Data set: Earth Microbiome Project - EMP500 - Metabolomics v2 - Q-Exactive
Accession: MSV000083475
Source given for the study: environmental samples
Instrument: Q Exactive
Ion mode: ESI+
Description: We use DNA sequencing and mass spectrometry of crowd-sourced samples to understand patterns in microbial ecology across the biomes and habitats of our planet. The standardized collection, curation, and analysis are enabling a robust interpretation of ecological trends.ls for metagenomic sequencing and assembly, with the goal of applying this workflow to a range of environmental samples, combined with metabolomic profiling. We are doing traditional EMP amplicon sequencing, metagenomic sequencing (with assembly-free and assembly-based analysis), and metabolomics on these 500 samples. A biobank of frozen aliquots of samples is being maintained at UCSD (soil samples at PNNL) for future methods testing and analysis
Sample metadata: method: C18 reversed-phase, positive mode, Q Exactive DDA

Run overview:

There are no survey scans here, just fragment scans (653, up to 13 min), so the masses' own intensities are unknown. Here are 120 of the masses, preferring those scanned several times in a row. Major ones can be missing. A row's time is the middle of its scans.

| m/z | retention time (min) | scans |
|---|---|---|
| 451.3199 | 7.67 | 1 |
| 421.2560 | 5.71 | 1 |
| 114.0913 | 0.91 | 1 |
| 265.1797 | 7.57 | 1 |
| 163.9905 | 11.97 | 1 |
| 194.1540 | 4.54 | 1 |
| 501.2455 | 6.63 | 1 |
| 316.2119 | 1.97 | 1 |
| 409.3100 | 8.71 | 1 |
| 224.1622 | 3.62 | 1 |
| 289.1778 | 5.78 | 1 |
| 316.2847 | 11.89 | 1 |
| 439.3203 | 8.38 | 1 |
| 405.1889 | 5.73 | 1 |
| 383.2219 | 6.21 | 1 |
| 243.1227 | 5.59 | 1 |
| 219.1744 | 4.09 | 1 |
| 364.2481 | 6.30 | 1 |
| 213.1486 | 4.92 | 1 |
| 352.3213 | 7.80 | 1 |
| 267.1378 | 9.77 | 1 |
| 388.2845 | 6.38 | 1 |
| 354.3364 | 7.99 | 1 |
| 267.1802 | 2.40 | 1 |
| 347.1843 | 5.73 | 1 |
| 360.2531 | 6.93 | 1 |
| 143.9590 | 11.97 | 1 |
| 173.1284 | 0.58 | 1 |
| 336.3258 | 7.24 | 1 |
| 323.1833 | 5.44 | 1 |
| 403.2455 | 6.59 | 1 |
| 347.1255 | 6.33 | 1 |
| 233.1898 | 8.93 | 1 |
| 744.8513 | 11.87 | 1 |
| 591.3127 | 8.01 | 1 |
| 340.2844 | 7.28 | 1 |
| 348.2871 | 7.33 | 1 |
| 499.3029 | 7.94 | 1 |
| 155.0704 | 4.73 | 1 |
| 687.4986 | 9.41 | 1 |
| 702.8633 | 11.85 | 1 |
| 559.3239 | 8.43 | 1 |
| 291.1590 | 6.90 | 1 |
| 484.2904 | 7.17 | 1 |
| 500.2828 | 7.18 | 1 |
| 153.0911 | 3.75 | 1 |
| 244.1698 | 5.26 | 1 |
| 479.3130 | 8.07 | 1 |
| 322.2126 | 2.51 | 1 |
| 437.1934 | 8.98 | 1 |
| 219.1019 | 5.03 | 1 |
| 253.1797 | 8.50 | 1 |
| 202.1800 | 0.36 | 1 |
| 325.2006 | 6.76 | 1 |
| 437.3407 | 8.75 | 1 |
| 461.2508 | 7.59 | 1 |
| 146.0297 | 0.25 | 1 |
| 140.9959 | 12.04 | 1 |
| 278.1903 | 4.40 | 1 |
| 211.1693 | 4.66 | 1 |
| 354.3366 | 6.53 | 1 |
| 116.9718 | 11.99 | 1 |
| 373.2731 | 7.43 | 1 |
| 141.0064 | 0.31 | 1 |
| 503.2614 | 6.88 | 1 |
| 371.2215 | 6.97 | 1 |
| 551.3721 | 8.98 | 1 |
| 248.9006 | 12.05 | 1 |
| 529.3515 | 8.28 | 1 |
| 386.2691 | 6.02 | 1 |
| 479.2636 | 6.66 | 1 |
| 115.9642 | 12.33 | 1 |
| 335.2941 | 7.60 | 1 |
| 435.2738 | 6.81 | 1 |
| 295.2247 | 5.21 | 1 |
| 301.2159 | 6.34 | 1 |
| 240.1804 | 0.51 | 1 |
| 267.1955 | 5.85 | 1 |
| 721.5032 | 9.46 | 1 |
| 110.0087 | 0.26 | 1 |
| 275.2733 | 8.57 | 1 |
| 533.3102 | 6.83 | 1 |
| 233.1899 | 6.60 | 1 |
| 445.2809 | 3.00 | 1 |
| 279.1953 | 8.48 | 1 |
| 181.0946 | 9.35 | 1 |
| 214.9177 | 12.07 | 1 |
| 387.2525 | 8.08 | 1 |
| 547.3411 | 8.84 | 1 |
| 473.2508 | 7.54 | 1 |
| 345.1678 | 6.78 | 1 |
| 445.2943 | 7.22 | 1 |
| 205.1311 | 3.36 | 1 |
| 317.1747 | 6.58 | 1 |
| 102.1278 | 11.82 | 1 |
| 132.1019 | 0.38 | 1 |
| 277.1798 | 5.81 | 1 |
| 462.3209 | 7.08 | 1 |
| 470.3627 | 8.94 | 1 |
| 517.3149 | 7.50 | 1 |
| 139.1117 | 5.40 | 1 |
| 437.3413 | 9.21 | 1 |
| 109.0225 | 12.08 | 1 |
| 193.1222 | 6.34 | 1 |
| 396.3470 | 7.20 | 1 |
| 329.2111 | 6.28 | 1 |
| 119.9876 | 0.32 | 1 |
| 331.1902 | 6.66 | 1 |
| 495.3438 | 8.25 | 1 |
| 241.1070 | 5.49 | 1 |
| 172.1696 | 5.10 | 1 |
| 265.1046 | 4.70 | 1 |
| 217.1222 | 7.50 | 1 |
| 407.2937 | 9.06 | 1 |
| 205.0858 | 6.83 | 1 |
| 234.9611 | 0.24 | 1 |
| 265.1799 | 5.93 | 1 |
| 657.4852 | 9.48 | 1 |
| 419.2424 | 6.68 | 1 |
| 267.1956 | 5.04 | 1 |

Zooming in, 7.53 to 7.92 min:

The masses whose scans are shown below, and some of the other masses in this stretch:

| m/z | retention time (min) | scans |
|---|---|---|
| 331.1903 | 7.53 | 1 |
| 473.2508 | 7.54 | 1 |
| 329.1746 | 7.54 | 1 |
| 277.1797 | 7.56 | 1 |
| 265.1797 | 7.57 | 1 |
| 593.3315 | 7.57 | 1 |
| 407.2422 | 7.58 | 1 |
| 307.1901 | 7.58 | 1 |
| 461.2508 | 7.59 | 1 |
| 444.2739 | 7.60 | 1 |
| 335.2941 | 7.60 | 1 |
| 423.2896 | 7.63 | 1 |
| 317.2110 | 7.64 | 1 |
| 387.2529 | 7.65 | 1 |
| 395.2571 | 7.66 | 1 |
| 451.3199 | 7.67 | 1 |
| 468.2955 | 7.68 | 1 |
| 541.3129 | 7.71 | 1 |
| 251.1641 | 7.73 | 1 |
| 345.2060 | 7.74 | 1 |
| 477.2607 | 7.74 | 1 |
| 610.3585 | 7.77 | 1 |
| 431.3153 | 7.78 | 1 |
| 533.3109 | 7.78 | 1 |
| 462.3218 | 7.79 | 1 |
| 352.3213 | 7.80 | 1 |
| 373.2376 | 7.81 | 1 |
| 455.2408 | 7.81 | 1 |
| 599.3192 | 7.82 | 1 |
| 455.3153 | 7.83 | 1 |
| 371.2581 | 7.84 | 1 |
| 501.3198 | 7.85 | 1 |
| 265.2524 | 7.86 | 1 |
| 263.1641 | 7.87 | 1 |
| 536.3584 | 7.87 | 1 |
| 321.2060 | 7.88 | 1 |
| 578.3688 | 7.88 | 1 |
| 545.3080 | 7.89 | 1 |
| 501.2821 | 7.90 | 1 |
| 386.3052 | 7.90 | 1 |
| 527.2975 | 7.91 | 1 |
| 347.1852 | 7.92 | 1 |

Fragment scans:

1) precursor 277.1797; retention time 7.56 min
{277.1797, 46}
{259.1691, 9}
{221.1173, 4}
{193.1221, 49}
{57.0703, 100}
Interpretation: Composition C17H25O3+; not identified further. Estimated probability 1.00.
Annotated peaks:
- m/z 277.1797 C17H25O3+ precursor
- m/z 259.1691 C17H23O2+
- m/z 193.1221 C12H17O2+
- m/z 57.0703 C4H9+

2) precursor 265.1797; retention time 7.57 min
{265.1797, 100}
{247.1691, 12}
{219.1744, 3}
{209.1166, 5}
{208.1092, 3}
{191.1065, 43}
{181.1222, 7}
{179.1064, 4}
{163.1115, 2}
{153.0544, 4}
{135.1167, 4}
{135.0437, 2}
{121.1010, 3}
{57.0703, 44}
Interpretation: Composition C16H25O3+; not identified further. Estimated probability 0.99.
Annotated peaks:
- m/z 265.1797 C16H25O3+ precursor
- m/z 247.1691 C16H23O2+
- m/z 219.1744 C15H23O+
- m/z 209.1166 C12H17O3+
- m/z 191.1065 C12H15O2+
- m/z 181.1222 C11H17O2+
- m/z 179.1064 C11H15O2+
- m/z 163.1115 C11H15O+
- m/z 153.0544 C8H9O3+
- m/z 135.1167 C10H15+
- m/z 135.0437 C8H7O2+
- m/z 121.1010 C9H13+
- m/z 57.0703 C4H9+

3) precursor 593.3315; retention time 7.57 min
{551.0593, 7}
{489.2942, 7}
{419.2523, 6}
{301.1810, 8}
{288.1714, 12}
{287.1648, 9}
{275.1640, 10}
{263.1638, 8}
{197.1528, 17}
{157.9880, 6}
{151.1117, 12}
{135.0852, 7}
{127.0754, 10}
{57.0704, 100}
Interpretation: Small ions: 151.1117 C10H15O+, 127.0754 C7H11O2+, 57.0704 C4H9+.

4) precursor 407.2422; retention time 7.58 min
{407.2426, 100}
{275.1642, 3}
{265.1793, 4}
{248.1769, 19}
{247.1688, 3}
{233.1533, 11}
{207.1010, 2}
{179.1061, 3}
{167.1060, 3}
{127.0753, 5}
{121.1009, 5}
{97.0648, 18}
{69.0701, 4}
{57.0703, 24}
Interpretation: Composition C23H35O6+; not identified further. Estimated probability 0.99.
Annotated peaks:
- m/z 407.2426 C23H35O6+ precursor
- m/z 275.1642 C17H23O3+
- m/z 265.1793 C16H25O3+
- m/z 248.1769 C16H24O2+•
- m/z 247.1688 C16H23O2+
- m/z 233.1533 C15H21O2+
- m/z 207.1010 C12H15O3+
- m/z 179.1061 C11H15O2+
- m/z 167.1060 C10H15O2+
- m/z 127.0753 C7H11O2+
- m/z 121.1009 C9H13+
- m/z 97.0648 C6H9O+
- m/z 69.0701 C5H9+
- m/z 57.0703 C4H9+

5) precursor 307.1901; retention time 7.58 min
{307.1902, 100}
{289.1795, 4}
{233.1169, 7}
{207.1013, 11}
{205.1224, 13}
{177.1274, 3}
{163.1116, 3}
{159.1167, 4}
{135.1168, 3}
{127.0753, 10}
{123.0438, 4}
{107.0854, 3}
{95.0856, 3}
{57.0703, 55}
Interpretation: Composition C18H27O4+; not identified further. Estimated probability 0.99.
Annotated peaks:
- m/z 307.1902 C18H27O4+ precursor
- m/z 289.1795 C18H25O3+
- m/z 233.1169 C14H17O3+
- m/z 207.1013 C12H15O3+
- m/z 205.1224 C13H17O2+
- m/z 177.1274 C12H17O+
- m/z 163.1116 C11H15O+
- m/z 159.1167 C12H15+
- m/z 135.1168 C10H15+
- m/z 127.0753 C7H11O2+
- m/z 123.0438 C7H7O2+
- m/z 107.0854 C8H11+
- m/z 95.0856 C7H11+
- m/z 57.0703 C4H9+

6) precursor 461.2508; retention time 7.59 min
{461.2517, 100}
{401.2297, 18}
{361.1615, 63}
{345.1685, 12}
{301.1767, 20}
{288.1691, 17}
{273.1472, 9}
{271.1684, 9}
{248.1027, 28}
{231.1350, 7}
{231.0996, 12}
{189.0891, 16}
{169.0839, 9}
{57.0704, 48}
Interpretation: Ion formula probably C24H38NaO7+. This ion alone may not settle the call. Estimated probability 0.80.
Annotated peaks:
- m/z 461.2517 C24H38NaO7+ precursor
- m/z 401.2297 C22H34NaO5+
- m/z 361.1615 C18H26NaO6+
- m/z 301.1767 C17H26NaO3+
- m/z 288.1691 C16H25NaO3+•
- m/z 271.1684 C18H23O2+
- m/z 248.1027 C12H17NaO4+•
- m/z 231.1350 C13H20NaO2+
- m/z 231.0996 C12H16NaO3+
- m/z 189.0891 C10H14NaO2+
- m/z 169.0839 C7H14NaO3+
- m/z 57.0704 C4H9+

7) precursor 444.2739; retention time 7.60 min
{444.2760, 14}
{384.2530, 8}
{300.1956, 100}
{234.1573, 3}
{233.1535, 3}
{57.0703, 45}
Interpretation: Ion formula probably C26H38NO5+. Estimated probability 0.56.
Annotated peaks:
- m/z 444.2760 C26H38NO5+ precursor
- m/z 384.2530 C24H34NO3+
- m/z 300.1956 C19H26NO2+
- m/z 57.0703 C4H9+

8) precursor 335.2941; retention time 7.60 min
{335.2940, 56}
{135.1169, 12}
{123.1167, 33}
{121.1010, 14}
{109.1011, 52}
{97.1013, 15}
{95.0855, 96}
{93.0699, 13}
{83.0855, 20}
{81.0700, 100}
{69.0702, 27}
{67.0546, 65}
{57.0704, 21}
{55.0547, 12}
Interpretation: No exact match. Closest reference: FA 18:2;O ([M+H-H2O]+ 279.2319), shifted by +56.0626 (+C4H8). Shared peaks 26, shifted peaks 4. Ion formula C22H39O2+. Reads as C4H8 more (longer chain). Treat the relationship as a lead only.
Annotated peaks:
- m/z 335.2940 C22H39O2+ precursor
- m/z 135.1169 C10H15+
- m/z 123.1167 C9H15+
- m/z 121.1010 C9H13+
- m/z 109.1011 C8H13+
- m/z 97.1013 C7H13+
- m/z 95.0855 C7H11+
- m/z 93.0699 C7H9+
- m/z 83.0855 C6H11+
- m/z 81.0700 C6H9+
- m/z 69.0702 C5H9+
- m/z 67.0546 C5H7+
- m/z 57.0704 C4H9+
- m/z 55.0547 C4H7+

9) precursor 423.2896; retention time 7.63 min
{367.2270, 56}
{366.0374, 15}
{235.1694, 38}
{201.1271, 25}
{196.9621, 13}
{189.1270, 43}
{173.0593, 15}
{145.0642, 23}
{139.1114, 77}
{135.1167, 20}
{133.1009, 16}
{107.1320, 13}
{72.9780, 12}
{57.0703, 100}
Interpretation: Ion formula probably C28H39O3+. Estimated probability 0.70.
Annotated peaks:
- m/z 367.2270 C24H31O3+
- m/z 235.1694 C15H23O2+
- m/z 201.1271 C14H17O+
- m/z 189.1270 C13H17O+
- m/z 173.0593 C11H9O2+
- m/z 145.0642 C10H9O+
- m/z 139.1114 C9H15O+
- m/z 135.1167 C10H15+
- m/z 133.1009 C10H13+
- m/z 57.0703 C4H9+

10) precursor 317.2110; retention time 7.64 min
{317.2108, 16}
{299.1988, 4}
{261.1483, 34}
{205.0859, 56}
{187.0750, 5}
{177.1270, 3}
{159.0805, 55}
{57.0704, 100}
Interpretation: C20H29O3+; most likely C20H28O3 as [M+H]+. No structure assigned. Estimated probability 0.85.
Annotated peaks:
- m/z 317.2108 C20H29O3+ precursor
- m/z 261.1483 C16H21O3+
- m/z 205.0859 C12H13O3+
- m/z 187.0750 C12H11O2+
- m/z 159.0805 C11H11O+
- m/z 57.0704 C4H9+

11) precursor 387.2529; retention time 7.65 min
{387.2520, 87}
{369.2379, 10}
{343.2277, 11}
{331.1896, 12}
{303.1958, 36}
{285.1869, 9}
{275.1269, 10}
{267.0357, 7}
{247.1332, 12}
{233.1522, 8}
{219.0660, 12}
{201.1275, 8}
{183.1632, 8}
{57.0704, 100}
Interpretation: Composition C24H35O4+; not identified further. Estimated probability 0.94.
Annotated peaks:
- m/z 387.2520 C24H35O4+ precursor
- m/z 343.2277 C22H31O3+
- m/z 331.1896 C20H27O4+
- m/z 303.1958 C19H27O3+
- m/z 275.1269 C16H19O4+
- m/z 247.1332 C15H19O3+
- m/z 219.0660 C12H11O4+
- m/z 201.1275 C14H17O+
- m/z 57.0704 C4H9+

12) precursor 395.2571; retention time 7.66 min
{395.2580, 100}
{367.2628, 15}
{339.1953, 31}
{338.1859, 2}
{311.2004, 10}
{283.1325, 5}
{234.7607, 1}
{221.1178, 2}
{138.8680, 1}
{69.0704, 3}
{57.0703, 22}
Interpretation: Ion formula probably C26H35O3+. Estimated probability 0.54.
Annotated peaks:
- m/z 395.2580 C26H35O3+ precursor
- m/z 367.2628 C25H35O2+
- m/z 339.1953 C22H27O3+
- m/z 311.2004 C21H27O2+
- m/z 283.1325 C18H19O3+
- m/z 221.1178 C13H17O3+
- m/z 69.0704 C5H9+
- m/z 57.0703 C4H9+

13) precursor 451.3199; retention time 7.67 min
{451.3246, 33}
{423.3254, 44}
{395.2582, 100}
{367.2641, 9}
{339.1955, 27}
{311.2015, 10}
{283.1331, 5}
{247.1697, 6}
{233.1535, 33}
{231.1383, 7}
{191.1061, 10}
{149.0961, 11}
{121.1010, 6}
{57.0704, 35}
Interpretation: C30H43O3+; most likely C30H42O3 as [M+H]+. No structure assigned. Estimated probability 0.87.
Annotated peaks:
- m/z 451.3246 C30H43O3+ precursor
- m/z 423.3254 C29H43O2+
- m/z 395.2582 C26H35O3+
- m/z 367.2641 C25H35O2+
- m/z 339.1955 C22H27O3+
- m/z 311.2015 C21H27O2+
- m/z 283.1331 C18H19O3+
- m/z 247.1697 C16H23O2+
- m/z 233.1535 C15H21O2+
- m/z 231.1383 C15H19O2+
- m/z 191.1061 C12H15O2+
- m/z 149.0961 C10H13O+
- m/z 121.1010 C9H13+
- m/z 57.0704 C4H9+
Possible structures for C30H42O3 [M+H]+ (probability):
- CC(C)(C)C1=CC(=CC(=O)c2cc(C(C)(C)C)c(O)c(C(C)(C)C)c2)C=C(C(C)(C)C)C1=O, p=0.39
- CC(C)(C)c1cc2c(c(C(C)(C)C)c1)OC(=O)C2c1cc(C(C)(C)C)c(O)c(C(C)(C)C)c1, p=0.06
- CC(C)(C)c1cc2c(c(C(C)(C)C)c1)OC1OC2Oc2c1cc(C(C)(C)C)cc2C(C)(C)C, p=0.06
- none of these, p=0.49

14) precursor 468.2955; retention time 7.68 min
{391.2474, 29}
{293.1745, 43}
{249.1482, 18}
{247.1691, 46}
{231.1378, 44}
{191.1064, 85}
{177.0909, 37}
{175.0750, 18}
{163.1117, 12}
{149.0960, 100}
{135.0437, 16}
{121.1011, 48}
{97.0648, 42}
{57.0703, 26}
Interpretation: C25H42NO7+; most likely C25H38O7 as [M+NH4]+. No structure assigned. Estimated probability 0.89.
Annotated peaks:
- m/z 391.2474 C23H35O5+
- m/z 293.1745 C17H25O4+
- m/z 249.1482 C15H21O3+
- m/z 247.1691 C16H23O2+
- m/z 231.1378 C15H19O2+
- m/z 191.1064 C12H15O2+
- m/z 177.0909 C11H13O2+
- m/z 175.0750 C11H11O2+
- m/z 163.1117 C11H15O+
- m/z 149.0960 C10H13O+
- m/z 135.0437 C8H7O2+
- m/z 121.1011 C9H13+
- m/z 97.0648 C6H9O+
- m/z 57.0703 C4H9+

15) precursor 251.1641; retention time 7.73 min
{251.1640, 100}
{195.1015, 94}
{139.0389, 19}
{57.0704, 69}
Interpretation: [M+H]+ of 3,5-Di-Tert-Butyl-4-Hydroxybenzoic Acid (C15H22O3); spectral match. CC(C)(C)c1cc(C(=O)O)cc(C(C)(C)C)c1O. Compound class: Benzenoids / Benzene and substituted derivatives.
Annotated peaks:
- m/z 251.1640 C15H23O3+ precursor
- m/z 195.1015 C11H15O3+ from *c1cc(C(=O)O)cc(C(C)(C)C)c1O
- m/z 139.0389 C7H7O3+
- m/z 57.0704 C4H9+ from *C(C)(C)C

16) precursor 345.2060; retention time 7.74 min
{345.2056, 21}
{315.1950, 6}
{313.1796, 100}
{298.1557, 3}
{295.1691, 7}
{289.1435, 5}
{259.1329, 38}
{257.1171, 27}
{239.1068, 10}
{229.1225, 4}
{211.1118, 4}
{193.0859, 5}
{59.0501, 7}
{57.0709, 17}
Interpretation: Composition C21H29O4+; not identified further. Estimated probability 0.99.
Annotated peaks:
- m/z 345.2056 C21H29O4+ precursor
- m/z 315.1950 C20H27O3+
- m/z 313.1796 C20H25O3+
- m/z 295.1691 C20H23O2+
- m/z 289.1435 C17H21O4+
- m/z 259.1329 C16H19O3+
- m/z 257.1171 C16H17O3+
- m/z 229.1225 C15H17O2+
- m/z 211.1118 C15H15O+
- m/z 193.0859 C11H13O3+
- m/z 59.0501 C3H7O+

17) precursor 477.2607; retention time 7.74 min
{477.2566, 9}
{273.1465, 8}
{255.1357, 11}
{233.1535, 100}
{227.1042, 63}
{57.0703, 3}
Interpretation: Ion formula probably C28H38NaO5+. This ion alone may not settle the call. Estimated probability 0.57.
Annotated peaks:
- m/z 477.2566 C28H38NaO5+ precursor
- m/z 273.1465 C15H22NaO3+
- m/z 255.1357 C15H20NaO2+
- m/z 233.1535 C15H21O2+
- m/z 227.1042 C13H16NaO2+

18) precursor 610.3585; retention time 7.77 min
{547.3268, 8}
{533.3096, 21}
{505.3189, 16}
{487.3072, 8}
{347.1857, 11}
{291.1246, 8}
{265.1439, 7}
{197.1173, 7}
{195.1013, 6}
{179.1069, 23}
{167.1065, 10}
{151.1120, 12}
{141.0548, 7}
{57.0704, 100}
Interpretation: Small ions: 151.1120 C10H15O+, 141.0548 C7H9O3+.

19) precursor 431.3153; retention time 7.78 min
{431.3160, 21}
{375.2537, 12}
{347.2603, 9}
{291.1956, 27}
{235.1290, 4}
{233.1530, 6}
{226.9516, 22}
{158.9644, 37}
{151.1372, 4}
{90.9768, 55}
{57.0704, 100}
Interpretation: Ion formula probably C27H43O4+. This ion alone may not settle the call. Estimated probability 0.54.
Annotated peaks:
- m/z 431.3160 C27H43O4+ precursor
- m/z 375.2537 C23H35O4+
- m/z 291.1956 C18H27O3+
- m/z 233.1530 C15H21O2+
- m/z 57.0704 C4H9+

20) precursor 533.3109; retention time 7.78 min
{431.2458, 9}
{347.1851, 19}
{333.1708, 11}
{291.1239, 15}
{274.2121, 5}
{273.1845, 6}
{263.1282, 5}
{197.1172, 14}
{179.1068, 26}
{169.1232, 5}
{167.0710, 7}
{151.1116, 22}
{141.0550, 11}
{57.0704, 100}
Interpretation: Ion formula probably C30H45O8+. Estimated probability 0.70.
Annotated peaks:
- m/z 347.1851 C20H27O5+
- m/z 273.1845 C18H25O2+
- m/z 263.1282 C15H19O4+
- m/z 197.1172 C11H17O3+
- m/z 179.1068 C11H15O2+
- m/z 169.1232 C10H17O2+
- m/z 167.0710 C9H11O3+
- m/z 151.1116 C10H15O+
- m/z 141.0550 C7H9O3+
- m/z 57.0704 C4H9+

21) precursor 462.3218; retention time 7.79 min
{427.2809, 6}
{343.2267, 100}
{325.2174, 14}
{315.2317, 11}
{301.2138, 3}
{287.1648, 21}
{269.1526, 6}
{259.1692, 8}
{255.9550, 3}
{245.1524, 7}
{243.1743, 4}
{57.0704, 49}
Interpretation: C27H44NO5+; most likely C27H40O5 as [M+NH4]+. No structure assigned. Estimated probability 0.97.
Annotated peaks:
- m/z 343.2267 C22H31O3+
- m/z 315.2317 C21H31O2+
- m/z 287.1648 C18H23O3+
- m/z 259.1692 C17H23O2+
- m/z 243.1743 C17H23O+
- m/z 57.0704 C4H9+

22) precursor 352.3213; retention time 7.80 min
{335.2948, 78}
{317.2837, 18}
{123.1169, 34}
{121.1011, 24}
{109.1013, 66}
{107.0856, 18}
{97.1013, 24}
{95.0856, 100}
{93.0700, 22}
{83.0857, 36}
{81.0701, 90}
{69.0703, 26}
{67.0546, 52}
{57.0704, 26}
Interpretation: Tentatively the lipid FA 22:3 (C22H38O2, [M+NH4]+). Estimated probability 0.54.
Annotated peaks:
- m/z 335.2948 C22H39O2+
- m/z 317.2837 C22H37O+
- m/z 123.1169 C9H15+
- m/z 121.1011 C9H13+
- m/z 109.1013 C8H13+
- m/z 107.0856 C8H11+
- m/z 97.1013 C7H13+
- m/z 95.0856 C7H11+
- m/z 93.0700 C7H9+
- m/z 83.0857 C6H11+
- m/z 81.0701 C6H9+
- m/z 69.0703 C5H9+
- m/z 67.0546 C5H7+
- m/z 57.0704 C4H9+

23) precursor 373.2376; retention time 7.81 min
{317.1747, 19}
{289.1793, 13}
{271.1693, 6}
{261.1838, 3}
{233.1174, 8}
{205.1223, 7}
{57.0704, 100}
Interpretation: C23H33O4+; most likely C23H32O4 as [M+H]+. No structure assigned. Estimated probability 0.87.
Annotated peaks:
- m/z 317.1747 C19H25O4+
- m/z 289.1793 C18H25O3+
- m/z 271.1693 C18H23O2+
- m/z 233.1174 C14H17O3+
- m/z 205.1223 C13H17O2+
- m/z 57.0704 C4H9+

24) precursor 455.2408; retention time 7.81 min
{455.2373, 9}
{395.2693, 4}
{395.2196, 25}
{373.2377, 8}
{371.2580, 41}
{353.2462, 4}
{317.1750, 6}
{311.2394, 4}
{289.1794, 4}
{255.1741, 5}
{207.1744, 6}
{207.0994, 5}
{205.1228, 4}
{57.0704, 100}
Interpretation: Ion formula probably C25H36NaO6+. This ion alone may not settle the call. Estimated probability 0.57.
Annotated peaks:
- m/z 455.2373 C25H36NaO6+ precursor
- m/z 395.2196 C23H32NaO4+
- m/z 373.2377 C23H33O4+
- m/z 371.2580 C24H35O3+
- m/z 317.1750 C19H25O4+
- m/z 255.1741 C18H23O+
- m/z 207.1744 C14H23O+
- m/z 207.0994 C10H16NaO3+
- m/z 57.0704 C4H9+

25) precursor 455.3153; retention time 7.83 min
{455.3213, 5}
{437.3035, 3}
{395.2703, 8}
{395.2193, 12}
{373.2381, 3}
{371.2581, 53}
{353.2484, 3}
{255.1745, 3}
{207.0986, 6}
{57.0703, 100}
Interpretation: Ion formula probably C29H43O4+. Estimated probability 0.87.
Annotated peaks:
- m/z 371.2581 C24H35O3+
- m/z 57.0703 C4H9+

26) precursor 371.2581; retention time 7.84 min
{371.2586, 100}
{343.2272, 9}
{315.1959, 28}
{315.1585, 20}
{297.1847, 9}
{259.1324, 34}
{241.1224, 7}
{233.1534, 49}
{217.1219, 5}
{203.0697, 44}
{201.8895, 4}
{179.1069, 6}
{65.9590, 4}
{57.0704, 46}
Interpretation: C24H35O3+; most likely C24H34O3 as [M+H]+. No structure assigned. Estimated probability 0.72.
Annotated peaks:
- m/z 371.2586 C24H35O3+ precursor
- m/z 343.2272 C22H31O3+
- m/z 315.1959 C20H27O3+
- m/z 297.1847 C20H25O2+
- m/z 259.1324 C16H19O3+
- m/z 241.1224 C16H17O2+
- m/z 233.1534 C15H21O2+
- m/z 217.1219 C14H17O2+
- m/z 203.0697 C12H11O3+
- m/z 179.1069 C11H15O2+
- m/z 57.0704 C4H9+

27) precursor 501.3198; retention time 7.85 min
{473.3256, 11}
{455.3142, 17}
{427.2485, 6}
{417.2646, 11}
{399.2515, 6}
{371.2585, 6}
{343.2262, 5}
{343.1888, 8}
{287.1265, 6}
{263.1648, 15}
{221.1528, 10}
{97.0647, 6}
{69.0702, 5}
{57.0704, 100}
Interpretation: C30H45O6+; most likely C30H44O6 as [M+H]+. No structure assigned. Estimated probability 0.75.
Annotated peaks:
- m/z 473.3256 C29H45O5+
- m/z 455.3142 C29H43O4+
- m/z 427.2485 C26H35O5+
- m/z 417.2646 C25H37O5+
- m/z 371.2585 C24H35O3+
- m/z 343.2262 C22H31O3+
- m/z 263.1648 C16H23O3+
- m/z 221.1528 C14H21O2+
- m/z 97.0647 C6H9O+
- m/z 69.0702 C5H9+
- m/z 57.0704 C4H9+

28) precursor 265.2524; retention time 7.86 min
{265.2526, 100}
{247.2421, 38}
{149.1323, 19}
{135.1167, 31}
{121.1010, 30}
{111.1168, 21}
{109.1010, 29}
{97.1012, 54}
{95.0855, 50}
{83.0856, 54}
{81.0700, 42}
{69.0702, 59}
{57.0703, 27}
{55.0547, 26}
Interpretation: Composition C18H33O+; not identified further. Estimated probability 1.00. Class: Fatty Acyls.
Annotated peaks:
- m/z 265.2526 C18H33O+ precursor
- m/z 247.2421 C18H31+
- m/z 149.1323 C11H17+
- m/z 135.1167 C10H15+
- m/z 121.1010 C9H13+
- m/z 111.1168 C8H15+
- m/z 109.1010 C8H13+
- m/z 97.1012 C7H13+
- m/z 95.0855 C7H11+
- m/z 83.0856 C6H11+
- m/z 81.0700 C6H9+
- m/z 69.0702 C5H9+
- m/z 57.0703 C4H9+
- m/z 55.0547 C4H7+

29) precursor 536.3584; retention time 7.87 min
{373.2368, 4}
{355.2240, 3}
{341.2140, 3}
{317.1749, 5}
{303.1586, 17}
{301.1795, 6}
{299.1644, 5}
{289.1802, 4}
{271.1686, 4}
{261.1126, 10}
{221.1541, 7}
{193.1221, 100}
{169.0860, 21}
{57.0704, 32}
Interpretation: Candidate ion formulas, none certain: C30H50NO7+, score 0.85. If C30H50NO7+: assigned ions: 317.1749 C19H25O4+, 303.1586 C18H23O4+, 301.1795 C19H25O3+, 289.1802 C18H25O3+, 271.1686 C18H23O2+, 261.1126 C15H17O4+, 221.1541 C14H21O2+, 193.1221 C12H17O2+, 169.0860 C9H13O3+, 57.0704 C4H9+.

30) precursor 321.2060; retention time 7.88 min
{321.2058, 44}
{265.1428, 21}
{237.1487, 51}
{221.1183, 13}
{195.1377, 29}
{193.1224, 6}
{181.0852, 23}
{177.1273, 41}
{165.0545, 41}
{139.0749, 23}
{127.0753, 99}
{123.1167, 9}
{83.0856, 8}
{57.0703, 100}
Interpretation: C19H29O4+; most likely C19H28O4 as [M+H]+. No structure assigned. Estimated probability 0.92.
Annotated peaks:
- m/z 321.2058 C19H29O4+ precursor
- m/z 265.1428 C15H21O4+
- m/z 237.1487 C14H21O3+
- m/z 195.1377 C12H19O2+
- m/z 193.1224 C12H17O2+
- m/z 181.0852 C10H13O3+
- m/z 177.1273 C12H17O+
- m/z 165.0545 C9H9O3+
- m/z 139.0749 C8H11O2+
- m/z 127.0753 C7H11O2+
- m/z 123.1167 C9H15+
- m/z 83.0856 C6H11+
- m/z 57.0703 C4H9+

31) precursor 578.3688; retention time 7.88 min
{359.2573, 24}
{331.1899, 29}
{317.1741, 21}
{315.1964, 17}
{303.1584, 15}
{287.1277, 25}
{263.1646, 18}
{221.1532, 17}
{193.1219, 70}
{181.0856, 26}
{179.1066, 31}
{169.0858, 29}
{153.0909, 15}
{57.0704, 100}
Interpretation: C32H52NO8+; most likely C32H48O8 as [M+NH4]+. No structure assigned. Estimated probability 0.89.
Annotated peaks:
- m/z 359.2573 C23H35O3+
- m/z 331.1899 C20H27O4+
- m/z 317.1741 C19H25O4+
- m/z 315.1964 C20H27O3+
- m/z 303.1584 C18H23O4+
- m/z 287.1277 C17H19O4+
- m/z 263.1646 C16H23O3+
- m/z 221.1532 C14H21O2+
- m/z 193.1219 C12H17O2+
- m/z 181.0856 C10H13O3+
- m/z 179.1066 C11H15O2+
- m/z 169.0858 C9H13O3+
- m/z 153.0909 C9H13O2+
- m/z 57.0704 C4H9+

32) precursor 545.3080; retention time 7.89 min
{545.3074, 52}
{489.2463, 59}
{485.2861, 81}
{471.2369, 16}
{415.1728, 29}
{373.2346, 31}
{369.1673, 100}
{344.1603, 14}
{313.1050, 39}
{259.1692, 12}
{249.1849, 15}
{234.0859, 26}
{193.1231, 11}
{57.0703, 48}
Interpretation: C29H46NaO8+; most likely C29H46O8 as [M+Na]+. No structure assigned. Estimated probability 0.95.
Annotated peaks:
- m/z 545.3074 C29H46NaO8+ precursor
- m/z 489.2463 C25H38NaO8+
- m/z 485.2861 C27H42NaO6+
- m/z 415.1728 C21H28NaO7+
- m/z 373.2346 C21H34NaO4+
- m/z 369.1673 C20H26NaO5+
- m/z 344.1603 C18H25NaO5+•
- m/z 313.1050 C16H18NaO5+
- m/z 259.1692 C17H23O2+
- m/z 249.1849 C16H25O2+
- m/z 234.0859 C11H15NaO4+•
- m/z 193.1231 C12H17O2+
- m/z 57.0703 C4H9+

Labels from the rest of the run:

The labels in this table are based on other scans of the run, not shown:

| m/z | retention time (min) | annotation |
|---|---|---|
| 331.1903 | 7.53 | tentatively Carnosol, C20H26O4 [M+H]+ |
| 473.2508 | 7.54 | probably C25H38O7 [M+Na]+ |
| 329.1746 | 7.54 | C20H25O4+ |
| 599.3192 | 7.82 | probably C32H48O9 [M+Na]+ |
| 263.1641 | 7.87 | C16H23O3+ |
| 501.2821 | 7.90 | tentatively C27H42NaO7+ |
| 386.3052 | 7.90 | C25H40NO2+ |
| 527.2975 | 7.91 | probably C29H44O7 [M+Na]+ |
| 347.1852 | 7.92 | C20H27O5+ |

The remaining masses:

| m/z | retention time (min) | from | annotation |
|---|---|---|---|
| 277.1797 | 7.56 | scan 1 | C17H25O3+ |
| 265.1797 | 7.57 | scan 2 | C16H25O3+ |
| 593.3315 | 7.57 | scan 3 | unassigned |
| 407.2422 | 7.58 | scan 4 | C23H35O6+ |
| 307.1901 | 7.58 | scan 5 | C18H27O4+ |
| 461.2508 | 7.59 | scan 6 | tentatively C24H38NaO7+ |
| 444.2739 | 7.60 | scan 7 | tentatively C26H38NO5+ |
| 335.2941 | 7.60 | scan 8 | C22H39O2+ |
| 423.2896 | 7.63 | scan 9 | tentatively C28H39O3+ |
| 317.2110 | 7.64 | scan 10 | probably C20H28O3 [M+H]+ |
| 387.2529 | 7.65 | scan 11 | C24H35O4+ |
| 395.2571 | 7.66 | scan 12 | tentatively C26H35O3+ |
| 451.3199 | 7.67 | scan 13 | probably C30H42O3 [M+H]+ |
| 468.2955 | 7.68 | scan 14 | probably C25H38O7 [M+NH4]+ |
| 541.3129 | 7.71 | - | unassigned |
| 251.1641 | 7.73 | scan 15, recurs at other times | putatively 3,5-Di-Tert-Butyl-4-Hydroxybenzoic Acid, C15H22O3 [M+H]+, usually a lab contaminant (perhaps background, or a peak's tail) |
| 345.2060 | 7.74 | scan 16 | C21H29O4+ |
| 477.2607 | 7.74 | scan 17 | tentatively C28H38NaO5+ |
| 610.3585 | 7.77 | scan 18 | unassigned |
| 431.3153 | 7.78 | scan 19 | tentatively C27H43O4+ |
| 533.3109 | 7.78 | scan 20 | tentatively C30H45O8+ |
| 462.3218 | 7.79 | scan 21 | probably C27H40O5 [M+NH4]+ |
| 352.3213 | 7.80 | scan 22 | tentatively FA 22:3, C22H38O2 [M+NH4]+ |
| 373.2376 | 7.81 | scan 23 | probably C23H32O4 [M+H]+ |
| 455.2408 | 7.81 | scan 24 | tentatively C25H36NaO6+ |
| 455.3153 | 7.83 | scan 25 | tentatively C29H43O4+ |
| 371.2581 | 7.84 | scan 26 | probably C24H34O3 [M+H]+ |
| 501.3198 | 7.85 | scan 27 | probably C30H44O6 [M+H]+ |
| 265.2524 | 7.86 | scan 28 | C18H33O+ |
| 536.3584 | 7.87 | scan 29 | unassigned |
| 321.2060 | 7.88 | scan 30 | probably C19H28O4 [M+H]+ |
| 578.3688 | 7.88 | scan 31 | probably C32H48O8 [M+NH4]+ |
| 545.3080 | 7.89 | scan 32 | probably C29H46O8 [M+Na]+ |